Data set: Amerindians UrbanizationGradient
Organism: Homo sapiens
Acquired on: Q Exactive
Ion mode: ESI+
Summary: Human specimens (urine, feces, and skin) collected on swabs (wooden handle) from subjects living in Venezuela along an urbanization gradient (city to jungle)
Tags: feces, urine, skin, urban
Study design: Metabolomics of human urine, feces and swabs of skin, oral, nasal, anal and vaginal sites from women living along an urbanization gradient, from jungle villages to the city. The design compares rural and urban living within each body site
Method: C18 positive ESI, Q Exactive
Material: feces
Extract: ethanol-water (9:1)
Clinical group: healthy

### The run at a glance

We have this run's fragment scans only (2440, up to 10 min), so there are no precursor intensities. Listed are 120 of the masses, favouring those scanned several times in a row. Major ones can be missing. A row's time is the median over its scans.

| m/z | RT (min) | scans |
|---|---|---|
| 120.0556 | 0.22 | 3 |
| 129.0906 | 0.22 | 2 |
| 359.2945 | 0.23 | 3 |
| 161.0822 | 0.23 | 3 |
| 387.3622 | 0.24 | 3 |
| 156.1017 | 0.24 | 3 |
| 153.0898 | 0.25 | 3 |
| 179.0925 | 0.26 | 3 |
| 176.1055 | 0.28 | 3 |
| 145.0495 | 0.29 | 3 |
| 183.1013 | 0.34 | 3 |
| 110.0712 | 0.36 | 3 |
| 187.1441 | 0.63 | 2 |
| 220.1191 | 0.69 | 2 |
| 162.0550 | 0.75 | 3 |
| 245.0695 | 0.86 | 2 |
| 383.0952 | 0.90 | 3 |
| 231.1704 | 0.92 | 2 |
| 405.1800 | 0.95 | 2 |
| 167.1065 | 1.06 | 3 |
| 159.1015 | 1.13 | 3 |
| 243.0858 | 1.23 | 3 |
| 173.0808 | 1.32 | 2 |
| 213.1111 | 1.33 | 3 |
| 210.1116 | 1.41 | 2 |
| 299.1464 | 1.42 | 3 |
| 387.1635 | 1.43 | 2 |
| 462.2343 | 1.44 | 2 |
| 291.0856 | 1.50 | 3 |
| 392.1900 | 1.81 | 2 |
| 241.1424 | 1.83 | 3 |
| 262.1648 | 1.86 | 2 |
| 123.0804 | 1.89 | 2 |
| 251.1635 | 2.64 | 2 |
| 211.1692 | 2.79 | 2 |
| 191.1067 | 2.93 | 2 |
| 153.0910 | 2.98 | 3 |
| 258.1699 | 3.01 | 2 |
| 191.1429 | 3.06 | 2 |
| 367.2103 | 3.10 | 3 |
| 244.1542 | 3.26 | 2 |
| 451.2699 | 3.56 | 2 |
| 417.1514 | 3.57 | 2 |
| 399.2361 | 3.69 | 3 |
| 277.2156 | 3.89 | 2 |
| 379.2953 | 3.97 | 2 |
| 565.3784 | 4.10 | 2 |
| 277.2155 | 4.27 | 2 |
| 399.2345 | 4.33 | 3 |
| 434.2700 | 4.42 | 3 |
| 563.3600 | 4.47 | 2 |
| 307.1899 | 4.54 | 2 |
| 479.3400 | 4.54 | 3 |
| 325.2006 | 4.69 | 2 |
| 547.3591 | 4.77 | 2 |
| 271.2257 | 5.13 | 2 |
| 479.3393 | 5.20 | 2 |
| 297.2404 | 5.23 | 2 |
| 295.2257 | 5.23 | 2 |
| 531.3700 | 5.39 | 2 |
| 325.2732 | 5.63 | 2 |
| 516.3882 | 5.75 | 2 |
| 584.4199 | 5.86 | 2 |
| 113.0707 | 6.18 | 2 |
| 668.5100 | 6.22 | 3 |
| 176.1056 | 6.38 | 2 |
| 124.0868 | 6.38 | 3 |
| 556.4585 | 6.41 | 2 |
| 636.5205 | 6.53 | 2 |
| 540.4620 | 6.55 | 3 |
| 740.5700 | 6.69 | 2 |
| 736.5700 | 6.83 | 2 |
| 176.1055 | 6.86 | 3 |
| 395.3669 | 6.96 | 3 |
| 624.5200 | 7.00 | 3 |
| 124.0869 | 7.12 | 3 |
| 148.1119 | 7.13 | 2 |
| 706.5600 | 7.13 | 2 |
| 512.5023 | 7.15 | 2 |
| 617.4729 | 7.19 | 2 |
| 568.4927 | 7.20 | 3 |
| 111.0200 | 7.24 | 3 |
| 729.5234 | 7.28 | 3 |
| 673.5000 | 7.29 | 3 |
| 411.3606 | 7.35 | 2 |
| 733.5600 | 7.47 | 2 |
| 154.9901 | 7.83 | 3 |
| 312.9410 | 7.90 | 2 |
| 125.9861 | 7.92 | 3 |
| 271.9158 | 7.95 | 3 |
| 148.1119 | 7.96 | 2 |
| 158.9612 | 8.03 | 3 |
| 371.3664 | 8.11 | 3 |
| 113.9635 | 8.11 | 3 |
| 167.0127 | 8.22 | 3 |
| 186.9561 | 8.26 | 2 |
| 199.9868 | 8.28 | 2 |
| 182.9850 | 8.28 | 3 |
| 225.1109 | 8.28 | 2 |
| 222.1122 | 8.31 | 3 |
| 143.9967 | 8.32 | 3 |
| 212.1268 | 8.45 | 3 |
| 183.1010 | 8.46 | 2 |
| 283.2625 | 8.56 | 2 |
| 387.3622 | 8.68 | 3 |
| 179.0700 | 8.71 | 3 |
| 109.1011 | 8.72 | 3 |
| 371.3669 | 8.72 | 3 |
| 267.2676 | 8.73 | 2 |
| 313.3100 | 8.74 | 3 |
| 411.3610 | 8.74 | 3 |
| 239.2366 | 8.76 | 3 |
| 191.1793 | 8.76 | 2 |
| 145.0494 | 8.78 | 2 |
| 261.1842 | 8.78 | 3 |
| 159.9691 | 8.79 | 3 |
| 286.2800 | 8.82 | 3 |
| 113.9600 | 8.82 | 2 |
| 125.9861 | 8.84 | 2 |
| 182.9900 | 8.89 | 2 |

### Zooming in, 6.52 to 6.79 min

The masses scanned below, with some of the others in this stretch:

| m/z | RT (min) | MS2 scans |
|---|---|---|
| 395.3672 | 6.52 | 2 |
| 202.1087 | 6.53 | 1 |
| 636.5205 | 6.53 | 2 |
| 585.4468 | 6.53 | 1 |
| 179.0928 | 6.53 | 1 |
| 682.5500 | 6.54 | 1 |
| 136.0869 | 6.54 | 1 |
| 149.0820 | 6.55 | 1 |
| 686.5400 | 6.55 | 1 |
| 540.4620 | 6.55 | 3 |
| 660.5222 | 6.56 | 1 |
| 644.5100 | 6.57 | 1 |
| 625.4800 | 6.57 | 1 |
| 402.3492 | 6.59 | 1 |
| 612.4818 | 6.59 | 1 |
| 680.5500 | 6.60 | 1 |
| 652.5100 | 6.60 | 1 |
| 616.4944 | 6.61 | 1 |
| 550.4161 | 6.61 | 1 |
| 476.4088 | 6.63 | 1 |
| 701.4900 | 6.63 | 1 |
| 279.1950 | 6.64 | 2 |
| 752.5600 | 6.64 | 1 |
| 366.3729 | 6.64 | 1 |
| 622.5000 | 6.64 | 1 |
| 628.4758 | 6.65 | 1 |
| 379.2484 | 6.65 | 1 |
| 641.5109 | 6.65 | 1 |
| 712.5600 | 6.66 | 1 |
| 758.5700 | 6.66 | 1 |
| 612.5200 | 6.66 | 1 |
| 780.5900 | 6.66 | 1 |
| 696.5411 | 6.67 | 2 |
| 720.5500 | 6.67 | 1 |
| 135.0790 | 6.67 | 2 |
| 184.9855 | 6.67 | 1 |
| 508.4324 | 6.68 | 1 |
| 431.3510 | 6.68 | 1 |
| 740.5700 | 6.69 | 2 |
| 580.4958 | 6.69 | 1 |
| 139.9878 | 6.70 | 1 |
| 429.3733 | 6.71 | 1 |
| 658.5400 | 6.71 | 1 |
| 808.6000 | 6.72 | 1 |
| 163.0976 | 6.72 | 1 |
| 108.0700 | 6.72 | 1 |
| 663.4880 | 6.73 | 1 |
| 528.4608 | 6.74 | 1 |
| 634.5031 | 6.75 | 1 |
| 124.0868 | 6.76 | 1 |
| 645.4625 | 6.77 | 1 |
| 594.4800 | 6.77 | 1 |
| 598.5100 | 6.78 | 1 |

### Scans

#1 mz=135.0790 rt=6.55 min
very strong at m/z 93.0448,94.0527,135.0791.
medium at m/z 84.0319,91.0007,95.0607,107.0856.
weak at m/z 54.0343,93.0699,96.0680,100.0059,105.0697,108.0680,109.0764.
Small ions: 107.0856 C8H11+, 95.0607 C5H7N2+, 93.0699 C7H9+, 93.0448 C5H5N2+.

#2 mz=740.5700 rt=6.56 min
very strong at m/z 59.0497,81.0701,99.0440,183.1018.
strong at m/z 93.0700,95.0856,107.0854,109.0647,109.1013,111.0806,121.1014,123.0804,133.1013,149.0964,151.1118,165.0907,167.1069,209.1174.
Small ions: 151.1118 C10H15O+, 149.0964 C10H13O+, 111.0806 C7H11O+, 109.1013 C8H13+, 107.0854 C8H11+, 99.0440 C5H7O2+, 95.0856 C7H11+, 93.0700 C7H9+, 81.0701 C6H9+, 59.0497 C3H7O+. Tentative formulas, best first: C42H78NO9+ 0.22.

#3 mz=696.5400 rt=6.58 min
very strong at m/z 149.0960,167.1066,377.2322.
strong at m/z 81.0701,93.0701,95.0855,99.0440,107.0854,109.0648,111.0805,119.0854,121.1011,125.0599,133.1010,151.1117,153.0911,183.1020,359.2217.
Tentative formulas, best first: C40H74NO8+ 0.86. The first would be C40H73NO8 as [M+H]+. Under C40H74NO8+: peaks explained: 377.2322 C22H33O5+, 359.2217 C22H31O4+, 183.1020 C10H15O3+, 167.1066 C10H15O2+, 153.0911 C9H13O2+, 151.1117 C10H15O+, 149.0960 C10H13O+, 125.0599 C7H9O2+, 119.0854 C9H11+, 111.0805 C7H11O+, 109.0648 C7H9O+, 107.0854 C8H11+, 99.0440 C5H7O2+, 95.0855 C7H11+, 93.0701 C7H9+, 81.0701 C6H9+.

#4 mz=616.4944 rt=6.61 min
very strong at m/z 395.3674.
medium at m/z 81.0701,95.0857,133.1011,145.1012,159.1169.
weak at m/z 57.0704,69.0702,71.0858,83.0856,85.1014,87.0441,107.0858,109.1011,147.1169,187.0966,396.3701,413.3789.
Tentative formulas, best first: C38H66NO5+ 0.79. The first would be C38H62O5 as [M+NH4]+. Under C38H66NO5+: assigned product ions: 413.3789 C29H49O+, 395.3674 C29H47+, 187.0966 C9H15O4+, 159.1169 C12H15+, 147.1169 C11H15+, 145.1012 C11H13+, 109.1011 C8H13+, 107.0858 C8H11+, 95.0857 C7H11+, 87.0441 C4H7O2+, 85.1014 C6H13+, 83.0856 C6H11+, 81.0701 C6H9+, 71.0858 C5H11+, 69.0702 C5H9+, 57.0704 C4H9+.

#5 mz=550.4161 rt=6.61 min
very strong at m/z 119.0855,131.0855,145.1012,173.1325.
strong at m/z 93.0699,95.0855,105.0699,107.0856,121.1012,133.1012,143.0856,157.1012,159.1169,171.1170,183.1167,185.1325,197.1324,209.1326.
Small ions: 173.1325 C13H17+, 171.1170 C13H15+, 159.1169 C12H15+, 157.1012 C12H13+, 145.1012 C11H13+, 143.0856 C11H11+, 131.0855 C10H11+, 119.0855 C9H11+, 107.0856 C8H11+, 105.0699 C8H9+, 95.0855 C7H11+, 93.0699 C7H9+.

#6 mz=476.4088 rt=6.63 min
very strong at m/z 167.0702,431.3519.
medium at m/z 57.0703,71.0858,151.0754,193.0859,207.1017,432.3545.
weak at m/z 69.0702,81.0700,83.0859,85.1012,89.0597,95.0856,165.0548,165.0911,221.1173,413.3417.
Ion formula probably C30H54NO3+. This spectrum alone may not be enough to confirm it. Estimated probability 0.70.
Peaks:
431.3519 = C28H47O3+ loss of C2H7N
413.3417 = C28H45O2+
221.1173 = C13H17O3+
207.1017 = C12H15O3+
193.0859 = C11H13O3+
167.0702 = C9H11O3+
165.0911 = C10H13O2+
165.0548 = C9H9O3+
151.0754 = C9H11O2+
95.0856 = C7H11+
85.1012 = C6H13+
83.0859 = C6H11+
81.0700 = C6H9+
71.0858 = C5H11+
69.0702 = C5H9+
57.0703 = C4H9+

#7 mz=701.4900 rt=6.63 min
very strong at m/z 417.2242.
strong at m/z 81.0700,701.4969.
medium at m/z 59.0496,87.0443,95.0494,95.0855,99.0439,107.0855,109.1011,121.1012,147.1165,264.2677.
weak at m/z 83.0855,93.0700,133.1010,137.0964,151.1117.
Small ions: 147.1165 C11H15+, 137.0964 C9H13O+, 109.1011 C8H13+, 107.0855 C8H11+, 95.0855 C7H11+, 95.0494 C6H7O+, 93.0700 C7H9+, 87.0443 C4H7O2+, 83.0855 C6H11+, 81.0700 C6H9+, 59.0496 C3H7O+.

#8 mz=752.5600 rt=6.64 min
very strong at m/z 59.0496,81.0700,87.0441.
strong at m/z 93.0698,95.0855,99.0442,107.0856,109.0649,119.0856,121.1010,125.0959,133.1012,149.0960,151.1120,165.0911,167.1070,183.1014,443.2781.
Composition C43H79NO7P+; not identified further. This scan alone may not settle the call. Estimated probability 0.90.
Peaks:
443.2781 = C23H42NO5P+•
183.1014 = C10H15O3+
167.1070 = C10H15O2+
165.0911 = C10H13O2+
151.1120 = C10H15O+
149.0960 = C10H13O+
119.0856 = C9H11+
109.0649 = C7H9O+
107.0856 = C8H11+
99.0442 = C5H7O2+
95.0855 = C7H11+
93.0698 = C7H9+
87.0441 = C4H7O2+
81.0700 = C6H9+
59.0496 = C3H7O+

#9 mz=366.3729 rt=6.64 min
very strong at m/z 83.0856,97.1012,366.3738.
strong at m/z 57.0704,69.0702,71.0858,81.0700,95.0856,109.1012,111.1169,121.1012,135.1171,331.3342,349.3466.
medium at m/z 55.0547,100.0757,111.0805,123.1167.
Ion C24H48NO+, likely [M+H]+ of C24H47NO; structure open. Estimated probability 0.95. Class: Fatty Acyls.
Peaks:
366.3738 = C24H48NO+ (precursor)
349.3466 = C24H45O+ loss of NH3
123.1167 = C9H15+
111.1169 = C8H15+
111.0805 = C7H11O+
109.1012 = C8H13+
100.0757 = C5H10NO+
97.1012 = C7H13+
95.0856 = C7H11+
83.0856 = C6H11+
81.0700 = C6H9+
71.0858 = C5H11+
69.0702 = C5H9+
57.0704 = C4H9+
55.0547 = C4H7+

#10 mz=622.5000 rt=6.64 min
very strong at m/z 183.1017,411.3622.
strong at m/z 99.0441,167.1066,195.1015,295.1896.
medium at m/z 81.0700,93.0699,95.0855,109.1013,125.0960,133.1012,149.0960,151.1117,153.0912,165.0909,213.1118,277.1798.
Small ions: 151.1117 C10H15O+, 109.1013 C8H13+, 99.0441 C5H7O2+, 95.0855 C7H11+, 93.0699 C7H9+, 81.0700 C6H9+.

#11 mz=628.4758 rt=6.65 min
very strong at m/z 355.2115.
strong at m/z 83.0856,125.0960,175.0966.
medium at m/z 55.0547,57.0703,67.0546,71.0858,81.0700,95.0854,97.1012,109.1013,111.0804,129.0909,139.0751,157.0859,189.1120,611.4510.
Mass differences fit NH3 to 611.4510. Tentative formulas, best first: C35H66NO8+ 0.59. The first would be C35H62O8 as [M+NH4]+. Under C35H66NO8+: fragments: 611.4510 C35H63O8+, 355.2115 C19H31O6+, 189.1120 C9H17O4+, 175.0966 C8H15O4+, 157.0859 C8H13O3+, 139.0751 C8H11O2+, 129.0909 C7H13O2+, 111.0804 C7H11O+, 109.1013 C8H13+, 97.1012 C7H13+, 95.0854 C7H11+, 83.0856 C6H11+, 81.0700 C6H9+, 71.0858 C5H11+, 67.0546 C5H7+, 57.0703 C4H9+, 55.0547 C4H7+.

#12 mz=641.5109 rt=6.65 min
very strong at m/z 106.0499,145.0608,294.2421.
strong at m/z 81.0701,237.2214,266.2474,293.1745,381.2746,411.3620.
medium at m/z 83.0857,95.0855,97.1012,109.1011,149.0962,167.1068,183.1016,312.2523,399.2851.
[M+H]+ of C36H68N2O7; a weak lead is Topostin D (D640), CCCCCCCCCCCCCC(CC(=O)NCC(=O)NC(CO)C(=O)O)OC(=O)CCCCCCCCCCCC(C)C or something close to it. Estimated probability 0.52. Class: Carboxylic acids and derivatives.
Peaks:
399.2851 = C21H39N2O5+
381.2746 = C21H37N2O4+
312.2523 = C18H34NO3+
294.2421 = C18H32NO2+
293.1745 = C17H25O4+
266.2474 = C17H32NO+
237.2214 = C16H29O+
183.1016 = C10H15O3+
167.1068 = C10H15O2+
149.0962 = C10H13O+
145.0608 = C5H9N2O3+
109.1011 = C8H13+
106.0499 = C3H8NO3+
97.1012 = C7H13+
95.0855 = C7H11+
83.0857 = C6H11+
81.0701 = C6H9+

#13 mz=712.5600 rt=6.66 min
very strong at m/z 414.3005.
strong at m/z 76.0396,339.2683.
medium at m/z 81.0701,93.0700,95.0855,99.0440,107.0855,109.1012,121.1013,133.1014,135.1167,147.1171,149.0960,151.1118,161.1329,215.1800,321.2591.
Small ions: 161.1329 C12H17+, 151.1118 C10H15O+, 147.1171 C11H15+, 109.1012 C8H13+, 107.0855 C8H11+, 99.0440 C5H7O2+, 95.0855 C7H11+, 93.0700 C7H9+, 81.0701 C6H9+, 76.0396 C2H6NO2+.

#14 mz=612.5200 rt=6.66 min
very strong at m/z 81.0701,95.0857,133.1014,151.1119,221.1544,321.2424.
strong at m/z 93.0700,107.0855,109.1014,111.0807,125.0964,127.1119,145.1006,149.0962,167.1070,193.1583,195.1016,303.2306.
Tentative formulas, best first: C36H70NO6+ 0.87. The first would be C36H66O6 as [M+NH4]+. Under C36H70NO6+: fragment formulas: 321.2424 C20H33O3+, 303.2306 C20H31O2+, 221.1544 C14H21O2+, 195.1016 C11H15O3+, 193.1583 C13H21O+, 167.1070 C10H15O2+, 151.1119 C10H15O+, 149.0962 C10H13O+, 145.1006 C11H13+, 127.1119 C8H15O+, 111.0807 C7H11O+, 109.1014 C8H13+, 107.0855 C8H11+, 95.0857 C7H11+, 93.0700 C7H9+, 81.0701 C6H9+.

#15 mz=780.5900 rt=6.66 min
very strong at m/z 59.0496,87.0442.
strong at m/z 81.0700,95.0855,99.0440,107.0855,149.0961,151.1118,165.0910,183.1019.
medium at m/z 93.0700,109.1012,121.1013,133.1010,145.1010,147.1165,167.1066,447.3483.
Small ions: 151.1118 C10H15O+, 149.0961 C10H13O+, 147.1165 C11H15+, 145.1010 C11H13+, 109.1012 C8H13+, 107.0855 C8H11+, 95.0855 C7H11+, 93.0700 C7H9+, 87.0442 C4H7O2+, 81.0700 C6H9+, 59.0496 C3H7O+.

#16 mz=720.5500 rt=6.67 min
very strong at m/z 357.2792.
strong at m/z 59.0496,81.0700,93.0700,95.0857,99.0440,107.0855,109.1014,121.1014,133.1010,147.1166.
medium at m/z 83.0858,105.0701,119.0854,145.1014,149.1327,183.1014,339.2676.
Small ions: 149.1327 C11H17+, 147.1166 C11H15+, 145.1014 C11H13+, 119.0854 C9H11+, 109.1014 C8H13+, 107.0855 C8H11+, 105.0701 C8H9+, 99.0440 C5H7O2+, 95.0857 C7H11+, 93.0700 C7H9+, 83.0858 C6H11+, 81.0700 C6H9+, 59.0496 C3H7O+. Tentative formulas, best first: C39H79NO8P+ 0.32.

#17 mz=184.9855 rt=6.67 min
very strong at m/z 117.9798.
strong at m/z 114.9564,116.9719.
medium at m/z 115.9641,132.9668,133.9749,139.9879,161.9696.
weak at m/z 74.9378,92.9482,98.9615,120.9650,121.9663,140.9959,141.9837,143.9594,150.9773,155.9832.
Reads as inorganic or metal-containing ion. Estimated probability 0.80.

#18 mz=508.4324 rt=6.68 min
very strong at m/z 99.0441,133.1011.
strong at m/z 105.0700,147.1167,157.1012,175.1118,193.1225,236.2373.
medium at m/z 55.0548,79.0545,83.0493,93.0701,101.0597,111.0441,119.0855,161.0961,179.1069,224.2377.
Small ions: 157.1012 C12H13+, 147.1167 C11H15+, 119.0855 C9H11+, 111.0441 C6H7O2+, 105.0700 C8H9+, 101.0597 C5H9O2+, 99.0441 C5H7O2+, 93.0701 C7H9+, 83.0493 C5H7O+, 79.0545 C6H7+, 55.0548 C4H7+.

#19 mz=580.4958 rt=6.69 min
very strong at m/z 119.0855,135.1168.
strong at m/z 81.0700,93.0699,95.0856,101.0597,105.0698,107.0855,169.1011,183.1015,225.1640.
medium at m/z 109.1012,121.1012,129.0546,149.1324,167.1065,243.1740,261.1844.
Small ions: 169.1011 C13H13+, 149.1324 C11H17+, 119.0855 C9H11+, 109.1012 C8H13+, 107.0855 C8H11+, 105.0698 C8H9+, 101.0597 C5H9O2+, 95.0856 C7H11+, 93.0699 C7H9+, 81.0700 C6H9+. Tentative formulas, best first: C35H66NO5+ 0.40.

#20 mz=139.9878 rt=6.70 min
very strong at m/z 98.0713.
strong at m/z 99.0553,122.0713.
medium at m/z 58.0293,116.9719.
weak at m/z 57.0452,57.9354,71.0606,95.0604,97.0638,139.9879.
Reads as inorganic or metal-containing ion. This scan alone may not settle the call. Estimated probability 0.78.

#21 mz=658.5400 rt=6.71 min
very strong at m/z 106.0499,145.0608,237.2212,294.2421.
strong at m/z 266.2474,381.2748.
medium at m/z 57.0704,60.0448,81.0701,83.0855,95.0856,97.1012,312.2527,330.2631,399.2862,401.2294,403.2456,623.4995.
Appears at about the same time as scan 12, and the two masses fit one molecule, C36H68N2O7, as [M+H]+ there and [M+NH4]+ here. Going by this scan only: [M+NH4]+ of C36H68N2O7; a weak lead is CCCCCCCCCCCCCCCCCCC(=O)OC(CCCCC)CCCCCC(=O)NCC(=O)NC(CO)C(=O)O or something close to it. Estimated probability 0.52. Class: Carboxylic acids and derivatives.
Peaks:
623.4995 = C36H67N2O6+ loss of H2O + NH3
403.2456 = C19H35N2O7+
399.2862 = C21H39N2O5+
330.2631 = C18H36NO4+
312.2527 = C18H34NO3+
294.2421 = C18H32NO2+
266.2474 = C17H32NO+
237.2212 = C16H29O+
145.0608 = C5H9N2O3+
106.0499 = C3H8NO3+
97.1012 = C7H13+
95.0856 = C7H11+
83.0855 = C6H11+
81.0701 = C6H9+
60.0448 = C2H6NO+
57.0704 = C4H9+

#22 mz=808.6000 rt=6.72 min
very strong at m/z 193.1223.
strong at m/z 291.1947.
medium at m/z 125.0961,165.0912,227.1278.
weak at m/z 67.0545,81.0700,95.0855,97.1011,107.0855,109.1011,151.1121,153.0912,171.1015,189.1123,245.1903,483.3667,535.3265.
Small ions: 151.1121 C10H15O+, 109.1011 C8H13+, 107.0855 C8H11+, 97.1011 C7H13+, 95.0855 C7H11+, 81.0700 C6H9+, 67.0545 C5H7+.

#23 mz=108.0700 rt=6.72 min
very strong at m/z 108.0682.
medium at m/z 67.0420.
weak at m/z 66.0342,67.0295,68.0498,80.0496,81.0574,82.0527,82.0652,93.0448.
Small ions: 93.0448 C5H5N2+, 80.0496 C5H6N+, 68.0498 C4H6N+, 67.0295 C3H3N2+, 66.0342 C4H4N+.

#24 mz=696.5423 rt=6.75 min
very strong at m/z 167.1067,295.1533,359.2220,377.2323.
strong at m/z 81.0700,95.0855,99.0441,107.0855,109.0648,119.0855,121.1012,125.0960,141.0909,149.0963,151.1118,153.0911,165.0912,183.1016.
Tentative formulas, best first: C40H74NO8+ 0.53. The first would be C40H73NO8 as [M+H]+. Under C40H74NO8+: peaks explained: 377.2323 C22H33O5+, 359.2220 C22H31O4+, 295.1533 C16H23O5+, 183.1016 C10H15O3+, 167.1067 C10H15O2+, 165.0912 C10H13O2+, 153.0911 C9H13O2+, 151.1118 C10H15O+, 149.0963 C10H13O+, 141.0909 C8H13O2+, 119.0855 C9H11+, 109.0648 C7H9O+, 107.0855 C8H11+, 99.0441 C5H7O2+, 95.0855 C7H11+, 81.0700 C6H9+.

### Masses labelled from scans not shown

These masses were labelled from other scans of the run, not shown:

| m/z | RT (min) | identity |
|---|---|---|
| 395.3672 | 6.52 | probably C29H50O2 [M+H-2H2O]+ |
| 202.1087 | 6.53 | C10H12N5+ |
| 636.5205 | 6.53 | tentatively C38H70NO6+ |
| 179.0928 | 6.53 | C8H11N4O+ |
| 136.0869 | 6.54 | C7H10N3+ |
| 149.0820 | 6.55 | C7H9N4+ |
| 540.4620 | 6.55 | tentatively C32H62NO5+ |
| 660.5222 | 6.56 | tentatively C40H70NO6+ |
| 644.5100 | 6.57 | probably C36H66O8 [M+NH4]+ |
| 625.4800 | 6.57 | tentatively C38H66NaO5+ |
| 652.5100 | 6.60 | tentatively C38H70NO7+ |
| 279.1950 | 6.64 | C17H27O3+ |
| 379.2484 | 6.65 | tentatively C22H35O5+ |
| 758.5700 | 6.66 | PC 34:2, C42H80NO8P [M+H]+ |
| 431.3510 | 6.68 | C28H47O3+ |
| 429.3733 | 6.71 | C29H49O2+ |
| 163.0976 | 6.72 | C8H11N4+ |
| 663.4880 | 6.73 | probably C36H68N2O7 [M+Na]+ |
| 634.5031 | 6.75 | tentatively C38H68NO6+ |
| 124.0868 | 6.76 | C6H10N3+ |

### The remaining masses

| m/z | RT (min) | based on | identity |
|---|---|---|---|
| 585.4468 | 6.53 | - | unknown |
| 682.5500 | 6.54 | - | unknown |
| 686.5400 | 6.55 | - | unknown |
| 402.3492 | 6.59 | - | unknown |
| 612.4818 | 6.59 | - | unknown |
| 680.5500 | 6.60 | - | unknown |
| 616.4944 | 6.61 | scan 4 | unknown |
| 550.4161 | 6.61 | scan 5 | unknown |
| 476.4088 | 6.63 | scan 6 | tentatively C30H54NO3+ |
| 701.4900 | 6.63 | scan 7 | unknown |
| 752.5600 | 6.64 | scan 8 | probably C43H79NO7P+ |
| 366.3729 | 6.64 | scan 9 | probably C24H47NO [M+H]+ |
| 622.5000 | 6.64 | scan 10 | unknown |
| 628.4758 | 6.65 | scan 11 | unknown |
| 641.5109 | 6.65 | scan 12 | tentatively Topostin D (D640) or an isomer, C36H68N2O7 [M+H]+ |
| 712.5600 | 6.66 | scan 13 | unknown |
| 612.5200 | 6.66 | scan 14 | unknown |
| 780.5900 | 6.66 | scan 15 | unknown |
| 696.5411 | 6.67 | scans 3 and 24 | unknown |
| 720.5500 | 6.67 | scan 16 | unknown |
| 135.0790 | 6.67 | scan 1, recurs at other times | unknown (perhaps background, or a peak's tail) |
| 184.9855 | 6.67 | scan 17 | probably an inorganic or metal-containing ion |
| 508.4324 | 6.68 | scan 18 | unknown |
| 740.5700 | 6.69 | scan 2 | unknown |
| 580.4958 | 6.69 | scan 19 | unknown |
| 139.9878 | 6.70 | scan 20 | probably an inorganic or metal-containing ion |
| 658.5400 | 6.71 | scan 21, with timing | tentatively CCCCCCCCCCCCCCCCCCC(=O)OC(CCCCC)CCCCCC(=O)NCC(=O)NC(CO)C(=O)O or an isomer, C36H68N2O7 [M+NH4]+, though it may just be [M+NH4]+ of the molecule that gives 641.5109 (tentatively Topostin D (D640) or an isomer) |
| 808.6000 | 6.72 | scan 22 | unknown |
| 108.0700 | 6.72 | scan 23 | unknown |
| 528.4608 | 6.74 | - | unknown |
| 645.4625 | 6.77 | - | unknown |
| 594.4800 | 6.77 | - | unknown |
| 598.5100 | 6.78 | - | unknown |